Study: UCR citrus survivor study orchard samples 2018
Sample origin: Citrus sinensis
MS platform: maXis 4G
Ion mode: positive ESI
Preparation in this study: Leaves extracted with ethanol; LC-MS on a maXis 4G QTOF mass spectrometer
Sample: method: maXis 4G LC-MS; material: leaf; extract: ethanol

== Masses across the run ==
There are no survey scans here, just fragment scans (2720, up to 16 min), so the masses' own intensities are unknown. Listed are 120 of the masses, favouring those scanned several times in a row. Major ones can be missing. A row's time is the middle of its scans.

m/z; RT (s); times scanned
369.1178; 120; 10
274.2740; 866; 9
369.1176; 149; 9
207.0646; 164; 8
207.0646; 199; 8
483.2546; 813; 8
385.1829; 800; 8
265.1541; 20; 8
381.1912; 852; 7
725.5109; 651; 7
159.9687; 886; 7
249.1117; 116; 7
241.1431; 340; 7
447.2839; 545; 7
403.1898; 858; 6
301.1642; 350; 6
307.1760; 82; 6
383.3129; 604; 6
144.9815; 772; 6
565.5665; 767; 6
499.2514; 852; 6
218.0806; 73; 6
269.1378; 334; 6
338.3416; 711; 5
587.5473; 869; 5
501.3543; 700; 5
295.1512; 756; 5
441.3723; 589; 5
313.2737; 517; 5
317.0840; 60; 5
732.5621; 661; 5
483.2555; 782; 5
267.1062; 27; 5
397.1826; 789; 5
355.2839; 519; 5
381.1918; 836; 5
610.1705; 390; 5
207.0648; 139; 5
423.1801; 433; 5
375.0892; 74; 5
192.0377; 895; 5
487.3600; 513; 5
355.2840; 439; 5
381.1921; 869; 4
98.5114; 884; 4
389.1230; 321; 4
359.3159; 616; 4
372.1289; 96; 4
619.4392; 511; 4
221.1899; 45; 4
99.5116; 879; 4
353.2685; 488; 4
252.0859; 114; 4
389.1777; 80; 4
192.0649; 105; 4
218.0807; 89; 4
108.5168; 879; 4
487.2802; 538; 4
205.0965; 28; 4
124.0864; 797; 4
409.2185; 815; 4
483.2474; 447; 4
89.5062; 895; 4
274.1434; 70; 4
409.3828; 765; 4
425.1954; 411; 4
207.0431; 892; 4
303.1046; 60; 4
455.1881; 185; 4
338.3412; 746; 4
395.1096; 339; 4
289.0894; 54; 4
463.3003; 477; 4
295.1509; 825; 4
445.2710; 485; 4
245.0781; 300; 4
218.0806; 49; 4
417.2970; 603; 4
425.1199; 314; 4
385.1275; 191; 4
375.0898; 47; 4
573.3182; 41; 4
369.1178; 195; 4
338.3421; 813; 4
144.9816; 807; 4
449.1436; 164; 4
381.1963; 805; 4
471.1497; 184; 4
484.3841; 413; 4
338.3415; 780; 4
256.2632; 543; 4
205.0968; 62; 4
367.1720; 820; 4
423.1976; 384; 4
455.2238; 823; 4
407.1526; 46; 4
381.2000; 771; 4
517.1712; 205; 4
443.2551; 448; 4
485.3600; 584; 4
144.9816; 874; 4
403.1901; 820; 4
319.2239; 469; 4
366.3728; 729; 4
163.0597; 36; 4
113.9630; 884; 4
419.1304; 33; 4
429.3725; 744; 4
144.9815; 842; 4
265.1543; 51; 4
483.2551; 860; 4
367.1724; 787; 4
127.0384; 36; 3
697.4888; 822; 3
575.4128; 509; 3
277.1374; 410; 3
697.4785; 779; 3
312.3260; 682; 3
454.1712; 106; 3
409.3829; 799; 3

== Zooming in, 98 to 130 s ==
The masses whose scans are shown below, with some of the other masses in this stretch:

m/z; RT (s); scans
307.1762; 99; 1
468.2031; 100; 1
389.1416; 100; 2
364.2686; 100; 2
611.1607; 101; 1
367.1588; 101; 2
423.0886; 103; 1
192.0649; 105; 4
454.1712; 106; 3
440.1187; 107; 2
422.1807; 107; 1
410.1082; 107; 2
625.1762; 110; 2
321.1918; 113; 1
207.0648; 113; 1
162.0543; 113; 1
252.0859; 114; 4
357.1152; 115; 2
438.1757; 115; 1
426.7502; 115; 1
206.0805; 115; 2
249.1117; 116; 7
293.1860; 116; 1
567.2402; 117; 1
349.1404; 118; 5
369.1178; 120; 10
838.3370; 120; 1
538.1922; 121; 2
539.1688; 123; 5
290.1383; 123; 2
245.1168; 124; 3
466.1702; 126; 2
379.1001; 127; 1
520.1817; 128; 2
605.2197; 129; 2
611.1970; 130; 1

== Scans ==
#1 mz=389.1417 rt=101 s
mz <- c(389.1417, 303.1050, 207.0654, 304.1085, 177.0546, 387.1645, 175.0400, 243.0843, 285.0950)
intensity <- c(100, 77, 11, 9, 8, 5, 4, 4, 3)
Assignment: C15H26NaO10+; most likely C15H26O10 as [M+Na]+. No structure assigned. (p = 0.80).
Peak formulas, by exact mass: 389.1417 C15H26NaO10+ (precursor) | 207.0654 C11H11O4+ | 177.0546 C10H9O3+

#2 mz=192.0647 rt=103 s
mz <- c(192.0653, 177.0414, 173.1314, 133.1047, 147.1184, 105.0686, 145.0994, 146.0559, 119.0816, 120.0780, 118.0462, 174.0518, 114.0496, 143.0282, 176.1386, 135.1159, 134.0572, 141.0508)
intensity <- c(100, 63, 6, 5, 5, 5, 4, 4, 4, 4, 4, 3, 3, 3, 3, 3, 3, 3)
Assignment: C10H10NO3+; most likely C10H9NO3 as [M+H]+. No structure assigned. (p = 0.84).
Peak formulas, by exact mass: 192.0653 C10H10NO3+ (precursor) | 177.0414 C9H7NO3+• | 105.0686 C8H9+ (C2HNO3 lost)

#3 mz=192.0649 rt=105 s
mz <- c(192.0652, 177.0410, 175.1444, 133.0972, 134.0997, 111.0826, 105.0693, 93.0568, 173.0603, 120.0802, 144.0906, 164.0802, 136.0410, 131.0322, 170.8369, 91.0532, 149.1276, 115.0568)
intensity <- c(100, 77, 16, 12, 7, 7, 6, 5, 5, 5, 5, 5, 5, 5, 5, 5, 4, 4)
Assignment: C10H10NO3+; most likely C10H9NO3 as [M+H]+. No structure assigned. (p = 0.75).
Peak formulas, by exact mass: 192.0652 C10H10NO3+ (precursor) | 177.0410 C9H7NO3+• | 120.0802 C8H10N+ (C2O3 lost) | 105.0693 C8H9+ (C2HNO3 lost) | 91.0532 C7H7+ (C3H3NO3 lost)

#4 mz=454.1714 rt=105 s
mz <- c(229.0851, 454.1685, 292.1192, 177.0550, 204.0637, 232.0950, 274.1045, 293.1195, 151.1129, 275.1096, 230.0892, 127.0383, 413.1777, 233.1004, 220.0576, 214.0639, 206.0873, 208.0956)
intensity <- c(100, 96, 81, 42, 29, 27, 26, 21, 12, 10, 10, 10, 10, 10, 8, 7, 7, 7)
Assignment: C21H28NO10+; most likely C21H27NO10 as [M+H]+. No structure assigned. A better scan would help confirm this. (p = 0.78).
Peak formulas, by exact mass: 454.1685 C21H28NO10+ (precursor) | 274.1045 C15H16NO4+ (C6H12O6 lost) | 232.0950 C13H14NO3+ | 229.0851 C14H13O3+ | 208.0956 C11H14NO3+ | 204.0637 C11H10NO3+ | 177.0550 C10H9O3+ | 127.0383 C6H7O3+

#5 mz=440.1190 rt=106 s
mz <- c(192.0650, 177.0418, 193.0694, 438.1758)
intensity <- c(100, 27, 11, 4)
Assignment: C19H22NO11+; most likely C19H21NO11 as [M+H]+. No structure assigned. (p = 0.84).
Peak formulas, by exact mass: 192.0650 C10H10NO3+ | 177.0418 C9H7NO3+•

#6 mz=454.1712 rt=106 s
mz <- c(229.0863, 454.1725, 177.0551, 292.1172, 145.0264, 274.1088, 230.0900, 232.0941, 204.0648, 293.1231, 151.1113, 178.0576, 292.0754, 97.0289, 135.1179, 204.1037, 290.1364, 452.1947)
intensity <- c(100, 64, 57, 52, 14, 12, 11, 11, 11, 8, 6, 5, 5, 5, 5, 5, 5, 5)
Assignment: C21H28NO10+; most likely C21H27NO10 as [M+H]+. No structure assigned. A better scan would help confirm this. (p = 0.75).
Peak formulas, by exact mass: 454.1725 C21H28NO10+ (precursor) | 292.1172 C15H18NO5+ (C6H10O5 lost) | 290.1364 C16H20NO4+ (C5H8O6 lost) | 229.0863 C14H13O3+ | 204.0648 C11H10NO3+ | 177.0551 C10H9O3+ | 151.1113 C10H15O+ | 97.0289 C5H5O2+

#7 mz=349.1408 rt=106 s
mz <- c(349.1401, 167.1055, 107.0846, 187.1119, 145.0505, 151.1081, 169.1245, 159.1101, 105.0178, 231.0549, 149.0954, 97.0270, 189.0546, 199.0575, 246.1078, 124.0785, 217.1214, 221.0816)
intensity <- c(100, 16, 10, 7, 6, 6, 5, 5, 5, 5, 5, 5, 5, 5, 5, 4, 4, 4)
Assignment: Ion formula probably C20H22NaO4+. A better scan would help confirm this.

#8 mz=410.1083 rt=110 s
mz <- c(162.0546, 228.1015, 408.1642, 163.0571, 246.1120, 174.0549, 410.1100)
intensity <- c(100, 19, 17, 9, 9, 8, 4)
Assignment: C18H20NO10+; most likely C18H19NO10 as [M+H]+. No structure assigned. (p = 0.78).
Peak formulas, by exact mass: 410.1100 C18H20NO10+ (precursor) | 246.1120 C14H16NO3+ (C4H4O7 lost) | 228.1015 C14H14NO2+ (C4H6O8 lost) | 174.0549 C10H8NO2+ | 162.0546 C9H8NO2+
Possible structures for C18H19NO10 [M+H]+ (probability): O=C(O)CC(=O)OCC1OC(Oc2cccc3ccc(O)nc23)C(O)C(O)C1O (in silico): 0.12 | none of these: 0.88

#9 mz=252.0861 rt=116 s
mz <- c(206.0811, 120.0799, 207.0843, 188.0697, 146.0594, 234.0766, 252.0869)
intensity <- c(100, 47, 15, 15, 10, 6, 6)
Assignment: [M+H]+ of C12H13NO5, probably n-carboxyacetyl-d-phenylalanine, O=C(O)CC(=O)NC(Cc1ccccc1)C(=O)O. (p = 0.74).
Peak formulas, by exact mass: 252.0869 C12H14NO5+ (precursor) | 234.0766 C12H12NO4+ (H2O lost) | 206.0811 C11H12NO3+ (CH2O2 lost) | 188.0697 C11H10NO2+ (CH2O2 + H2O lost) | 146.0594 C9H8NO+ (C3H6O4 lost) | 120.0799 C8H10N+ phenylalanine immonium
Possible structures for C12H13NO5 [M+H]+ (probability): n-carboxyacetyl-d-phenylalanine, O=C(O)CC(=O)NC(Cc1ccccc1)C(=O)O: 0.74 | none of these: 0.26

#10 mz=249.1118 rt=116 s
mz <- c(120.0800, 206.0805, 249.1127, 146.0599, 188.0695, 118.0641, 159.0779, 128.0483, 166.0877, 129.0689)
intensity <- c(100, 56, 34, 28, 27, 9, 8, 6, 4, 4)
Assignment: Low-mass fragments fit 120.0800 C8H10N+, 118.0641 C8H8N+. Commonly read as 120.0800 (phenylalanine immonium), though other structures fit.

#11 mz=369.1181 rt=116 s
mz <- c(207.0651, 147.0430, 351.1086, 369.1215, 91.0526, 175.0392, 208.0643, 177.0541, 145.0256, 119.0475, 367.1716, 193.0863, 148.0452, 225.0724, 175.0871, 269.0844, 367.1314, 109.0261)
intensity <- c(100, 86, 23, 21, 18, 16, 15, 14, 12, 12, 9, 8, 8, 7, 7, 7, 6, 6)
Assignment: C17H21O9+; most likely C17H20O9 as [M+H]+. No structure assigned. A better scan would help confirm this. (p = 0.77).
Peak formulas, by exact mass: 269.0844 C9H17O9+ (C8H4 lost) | 207.0651 C11H11O4+ (C6H10O5 lost) | 193.0863 C11H13O3+ (C6H8O6 lost) | 177.0541 C10H9O3+ (C7H12O6 lost) | 175.0392 C10H7O3+ (C7H14O6 lost) | 147.0430 C9H7O2+ | 119.0475 C8H7O+

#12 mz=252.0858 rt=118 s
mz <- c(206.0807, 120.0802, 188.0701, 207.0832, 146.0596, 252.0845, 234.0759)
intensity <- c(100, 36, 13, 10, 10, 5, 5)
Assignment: The ion is C12H14NO5+. (p = 1.00).
Peak formulas, by exact mass: 252.0845 C12H14NO5+ (precursor) | 234.0759 C12H12NO4+ (H2O lost) | 206.0807 C11H12NO3+ (CH2O2 lost) | 188.0701 C11H10NO2+ (CH2O2 + H2O lost) | 146.0596 C9H8NO+ (C3H6O4 lost) | 120.0802 C8H10N+ (C4H4O5 lost)

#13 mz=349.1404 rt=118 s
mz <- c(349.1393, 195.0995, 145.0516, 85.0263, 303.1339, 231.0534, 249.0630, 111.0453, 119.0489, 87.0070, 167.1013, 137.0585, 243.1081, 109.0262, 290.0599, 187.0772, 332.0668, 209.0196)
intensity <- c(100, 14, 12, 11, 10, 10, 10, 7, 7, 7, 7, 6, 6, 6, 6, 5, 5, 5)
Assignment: The ion is C20H22NaO4+. Another ion of the same compound would help confirm this.

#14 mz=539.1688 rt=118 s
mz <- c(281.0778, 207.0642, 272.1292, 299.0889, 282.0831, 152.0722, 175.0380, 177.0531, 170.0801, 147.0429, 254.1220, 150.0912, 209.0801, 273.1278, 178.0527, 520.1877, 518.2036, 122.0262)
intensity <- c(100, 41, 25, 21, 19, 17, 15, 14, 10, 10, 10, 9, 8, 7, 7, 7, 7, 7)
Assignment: Ion formula probably C30H28NaO8+. (p = 0.61).
Peak formulas, by exact mass: 209.0801 C11H13O4+ | 207.0642 C11H11O4+ | 177.0531 C10H9O3+ | 175.0380 C10H7O3+ | 147.0429 C9H7O2+

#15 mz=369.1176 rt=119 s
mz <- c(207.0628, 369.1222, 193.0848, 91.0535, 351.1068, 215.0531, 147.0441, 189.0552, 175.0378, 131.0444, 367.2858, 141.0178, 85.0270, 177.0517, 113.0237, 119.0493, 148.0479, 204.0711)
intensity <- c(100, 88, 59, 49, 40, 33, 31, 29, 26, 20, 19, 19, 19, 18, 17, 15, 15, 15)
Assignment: Mass differences fit H2O to 351.1068, C6H10O5 to 207.0628, C6H8O6 to 193.0848, C6H12O6 to 189.0552. Low-mass fragments fit 113.0237 C5H5O3+, 91.0535 C7H7+. Commonly read as 91.0535 (benzyl or tropylium), though other structures fit.

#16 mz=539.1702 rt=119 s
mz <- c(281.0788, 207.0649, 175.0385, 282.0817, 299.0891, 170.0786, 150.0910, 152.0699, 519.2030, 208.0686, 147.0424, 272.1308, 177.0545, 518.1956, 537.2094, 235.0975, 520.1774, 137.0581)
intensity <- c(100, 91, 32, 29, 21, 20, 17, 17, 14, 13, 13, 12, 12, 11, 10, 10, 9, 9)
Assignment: Ion formula probably C30H28NaO8+. A better scan would help confirm this. (p = 0.78).
Peak formulas, by exact mass: 207.0649 C11H11O4+ | 177.0545 C10H9O3+ | 175.0385 C10H7O3+ | 147.0424 C9H7O2+ | 137.0581 C8H9O2+

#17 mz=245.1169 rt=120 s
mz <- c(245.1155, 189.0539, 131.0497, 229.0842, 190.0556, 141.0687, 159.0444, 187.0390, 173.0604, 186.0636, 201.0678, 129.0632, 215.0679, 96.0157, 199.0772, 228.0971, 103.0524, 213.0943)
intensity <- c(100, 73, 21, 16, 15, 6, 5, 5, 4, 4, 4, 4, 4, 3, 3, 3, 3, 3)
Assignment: [M+H]+ of C15H16O3; best candidate, uncertain: Osthole, COc1ccc2ccc(=O)oc2c1CC=C(C)C. (p = 0.57).
Peak formulas, by exact mass: 245.1155 C15H17O3+ (precursor) | 229.0842 C14H13O3+ (CH4 lost) | 215.0679 C13H11O3+ (C2H6 lost) | 189.0539 C11H9O3+ (C4H8 lost) | 187.0390 C11H7O3+ (C4H10 lost) | 159.0444 C10H7O2+ (C5H10O lost) | 141.0687 C11H9+ (C4H8O3 lost) | 131.0497 C9H7O+ (C6H10O2 lost)
Possible structures for C15H16O3 [M+H]+ (probability): Osthole, COc1ccc2ccc(=O)oc2c1CC=C(C)C: 0.57 | 7-methoxy-8-pent-2-enylchromen-2-one, CCC=CCc1c(OC)ccc2ccc(=O)oc12: 0.04 | none of these: 0.39

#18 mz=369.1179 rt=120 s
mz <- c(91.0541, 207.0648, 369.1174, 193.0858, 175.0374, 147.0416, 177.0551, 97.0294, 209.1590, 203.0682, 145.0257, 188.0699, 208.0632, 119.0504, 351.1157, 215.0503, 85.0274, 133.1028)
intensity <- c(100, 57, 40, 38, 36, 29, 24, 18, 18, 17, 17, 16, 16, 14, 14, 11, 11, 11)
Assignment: C17H21O9+; most likely C17H20O9 as [M+H]+. No structure assigned. (p = 0.83).
Peak formulas, by exact mass: 207.0648 C11H11O4+ (C6H10O5 lost) | 203.0682 C12H11O3+ (C5H10O6 lost) | 193.0858 C11H13O3+ (C6H8O6 lost) | 177.0551 C10H9O3+ (C7H12O6 lost) | 175.0374 C10H7O3+ (C7H14O6 lost) | 91.0541 C7H7+ | 85.0274 C4H5O2+

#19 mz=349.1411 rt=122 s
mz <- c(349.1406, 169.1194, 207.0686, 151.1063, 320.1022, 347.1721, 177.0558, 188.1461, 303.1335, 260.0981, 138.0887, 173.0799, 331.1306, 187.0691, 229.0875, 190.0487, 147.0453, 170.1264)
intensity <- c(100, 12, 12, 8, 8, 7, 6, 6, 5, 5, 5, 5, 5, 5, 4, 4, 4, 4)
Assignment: Mass differences fit H2O to 331.1306, CH2O2 to 303.1335. Low-mass fragments fit 151.1063 C5H15N2O3+.

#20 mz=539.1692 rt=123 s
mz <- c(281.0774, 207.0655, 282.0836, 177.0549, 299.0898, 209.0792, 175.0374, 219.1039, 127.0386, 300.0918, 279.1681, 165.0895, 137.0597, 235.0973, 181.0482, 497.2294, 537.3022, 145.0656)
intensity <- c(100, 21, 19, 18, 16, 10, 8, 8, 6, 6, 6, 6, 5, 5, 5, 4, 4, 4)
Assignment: Ion formula probably C30H28NaO8+. A better scan would help confirm this. (p = 0.78).
Peak formulas, by exact mass: 281.0774 C15H14NaO4+ | 209.0792 C11H13O4+ | 207.0655 C11H11O4+ | 181.0482 C9H9O4+ | 177.0549 C10H9O3+ | 175.0374 C10H7O3+ | 165.0895 C10H13O2+ | 137.0597 C8H9O2+ | 127.0386 C6H7O3+

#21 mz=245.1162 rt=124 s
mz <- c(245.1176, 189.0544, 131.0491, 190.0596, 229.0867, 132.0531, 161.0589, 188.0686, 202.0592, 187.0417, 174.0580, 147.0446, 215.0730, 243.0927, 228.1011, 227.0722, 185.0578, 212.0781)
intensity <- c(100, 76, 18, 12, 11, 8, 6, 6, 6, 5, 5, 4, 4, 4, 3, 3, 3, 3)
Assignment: Tentatively Osthole, COc1ccc2ccc(=O)oc2c1CC=C(C)C or a related isomer (C15H16O3, [M+H]+). (p = 0.55).
Peak formulas, by exact mass: 245.1176 C15H17O3+ (precursor) | 189.0544 C11H9O3+ (C4H8 lost) | 185.0578 C12H9O2+ (C3H8O lost) | 161.0589 C10H9O2+ (C5H8O lost) | 147.0446 C9H7O2+ (C6H10O lost) | 131.0491 C9H7O+ (C6H10O2 lost)
Possible structures for C15H16O3 [M+H]+ (probability): Osthole, COc1ccc2ccc(=O)oc2c1CC=C(C)C: 0.34 | 7-methoxy-8-(3-methylbut-3-enyl)chromen-2-one, C=C(C)CCc1c(OC)ccc2ccc(=O)oc12: 0.05 | none of these: 0.61

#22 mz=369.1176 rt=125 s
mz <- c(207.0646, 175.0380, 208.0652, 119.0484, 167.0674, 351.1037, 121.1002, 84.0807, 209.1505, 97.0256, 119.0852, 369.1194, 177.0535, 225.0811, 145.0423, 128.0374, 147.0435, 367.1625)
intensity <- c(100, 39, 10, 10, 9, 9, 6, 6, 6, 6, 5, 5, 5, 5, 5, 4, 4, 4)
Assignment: C17H21O9+; most likely C17H20O9 as [M+H]+. No structure assigned. (p = 0.84).
Peak formulas, by exact mass: 369.1194 C17H21O9+ (precursor) | 351.1037 C17H19O8+ (H2O lost) | 207.0646 C11H11O4+ (C6H10O5 lost) | 177.0535 C10H9O3+ (C7H12O6 lost) | 175.0380 C10H7O3+ (C7H14O6 lost) | 147.0435 C9H7O2+ | 121.1002 C9H13+ | 119.0852 C9H11+ | 119.0484 C8H7O+

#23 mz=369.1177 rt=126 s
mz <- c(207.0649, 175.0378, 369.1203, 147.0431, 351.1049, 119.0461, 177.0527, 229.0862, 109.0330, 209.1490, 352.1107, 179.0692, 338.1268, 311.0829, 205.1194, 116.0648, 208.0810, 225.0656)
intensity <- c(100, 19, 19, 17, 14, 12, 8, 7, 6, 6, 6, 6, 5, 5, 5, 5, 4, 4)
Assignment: C17H21O9+; most likely C17H20O9 as [M+H]+. No structure assigned. (p = 0.86). Likely class: Cinnamic acids and derivatives.
Peak formulas, by exact mass: 369.1203 C17H21O9+ (precursor) | 351.1049 C17H19O8+ (H2O lost) | 229.0862 C14H13O3+ (C3H8O6 lost) | 207.0649 C11H11O4+ (C6H10O5 lost) | 179.0692 C10H11O3+ (C7H10O6 lost) | 177.0527 C10H9O3+ (C7H12O6 lost) | 175.0378 C10H7O3+ (C7H14O6 lost) | 147.0431 C9H7O2+

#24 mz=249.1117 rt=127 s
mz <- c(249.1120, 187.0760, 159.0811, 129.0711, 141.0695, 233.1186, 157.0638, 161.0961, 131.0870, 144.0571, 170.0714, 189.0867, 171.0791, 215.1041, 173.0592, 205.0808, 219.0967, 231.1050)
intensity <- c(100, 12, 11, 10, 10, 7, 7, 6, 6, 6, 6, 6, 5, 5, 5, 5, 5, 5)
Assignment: The ion is C14H17O4+. A better scan would help confirm this.

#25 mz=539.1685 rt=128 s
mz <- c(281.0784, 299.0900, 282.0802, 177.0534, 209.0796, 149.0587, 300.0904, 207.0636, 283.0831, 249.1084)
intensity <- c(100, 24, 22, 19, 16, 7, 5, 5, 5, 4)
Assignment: Ion formula probably C30H28NaO8+. (p = 0.80).
Peak formulas, by exact mass: 299.0900 C17H15O5+ | 249.1084 C12H18NaO4+ | 209.0796 C11H13O4+ | 207.0636 C11H11O4+ | 177.0534 C10H9O3+ | 149.0587 C9H9O2+

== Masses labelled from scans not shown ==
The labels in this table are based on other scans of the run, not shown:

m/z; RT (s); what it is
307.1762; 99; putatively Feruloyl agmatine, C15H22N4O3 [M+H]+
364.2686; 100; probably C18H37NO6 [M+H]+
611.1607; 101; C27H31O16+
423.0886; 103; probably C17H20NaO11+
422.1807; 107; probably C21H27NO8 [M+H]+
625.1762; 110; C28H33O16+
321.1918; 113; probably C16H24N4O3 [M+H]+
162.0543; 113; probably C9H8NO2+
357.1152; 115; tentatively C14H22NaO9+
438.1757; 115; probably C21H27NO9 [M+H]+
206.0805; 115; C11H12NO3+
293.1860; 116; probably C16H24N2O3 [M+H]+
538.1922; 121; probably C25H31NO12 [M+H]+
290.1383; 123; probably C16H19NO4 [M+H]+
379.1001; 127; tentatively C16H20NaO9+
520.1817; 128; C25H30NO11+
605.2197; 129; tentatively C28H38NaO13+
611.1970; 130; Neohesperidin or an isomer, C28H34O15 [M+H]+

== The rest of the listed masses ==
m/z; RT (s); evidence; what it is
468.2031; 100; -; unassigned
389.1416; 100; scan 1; probably C15H26O10 [M+Na]+
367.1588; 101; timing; probably [M+H]+ of the molecule that gives 389.1416 (C15H26O10)
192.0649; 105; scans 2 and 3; probably C10H9NO3 [M+H]+
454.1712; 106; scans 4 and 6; probably C21H27NO10 [M+H]+
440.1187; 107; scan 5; probably C19H21NO11 [M+H]+
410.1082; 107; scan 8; probably C18H19NO10 [M+H]+
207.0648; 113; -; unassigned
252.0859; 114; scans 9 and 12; likely n-carboxyacetyl-d-phenylalanine, C12H13NO5 [M+H]+
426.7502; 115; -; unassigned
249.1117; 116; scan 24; probably C14H17O4+
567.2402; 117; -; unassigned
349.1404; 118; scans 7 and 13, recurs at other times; tentatively C20H22NaO4+ (perhaps background, or a peak's tail)
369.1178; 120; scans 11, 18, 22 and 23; probably C17H20O9 [M+H]+
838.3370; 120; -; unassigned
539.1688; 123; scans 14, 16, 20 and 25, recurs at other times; tentatively C30H28NaO8+ (perhaps background, or a peak's tail)
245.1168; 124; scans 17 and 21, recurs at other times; tentatively Osthole, C15H16O3 [M+H]+ (perhaps background, or a peak's tail)
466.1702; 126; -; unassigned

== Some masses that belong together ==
- At 100 s, 2 masses probably come from one molecule, C15H26O10: 389.1416 [M+Na]+ and 367.1588 [M+H]+.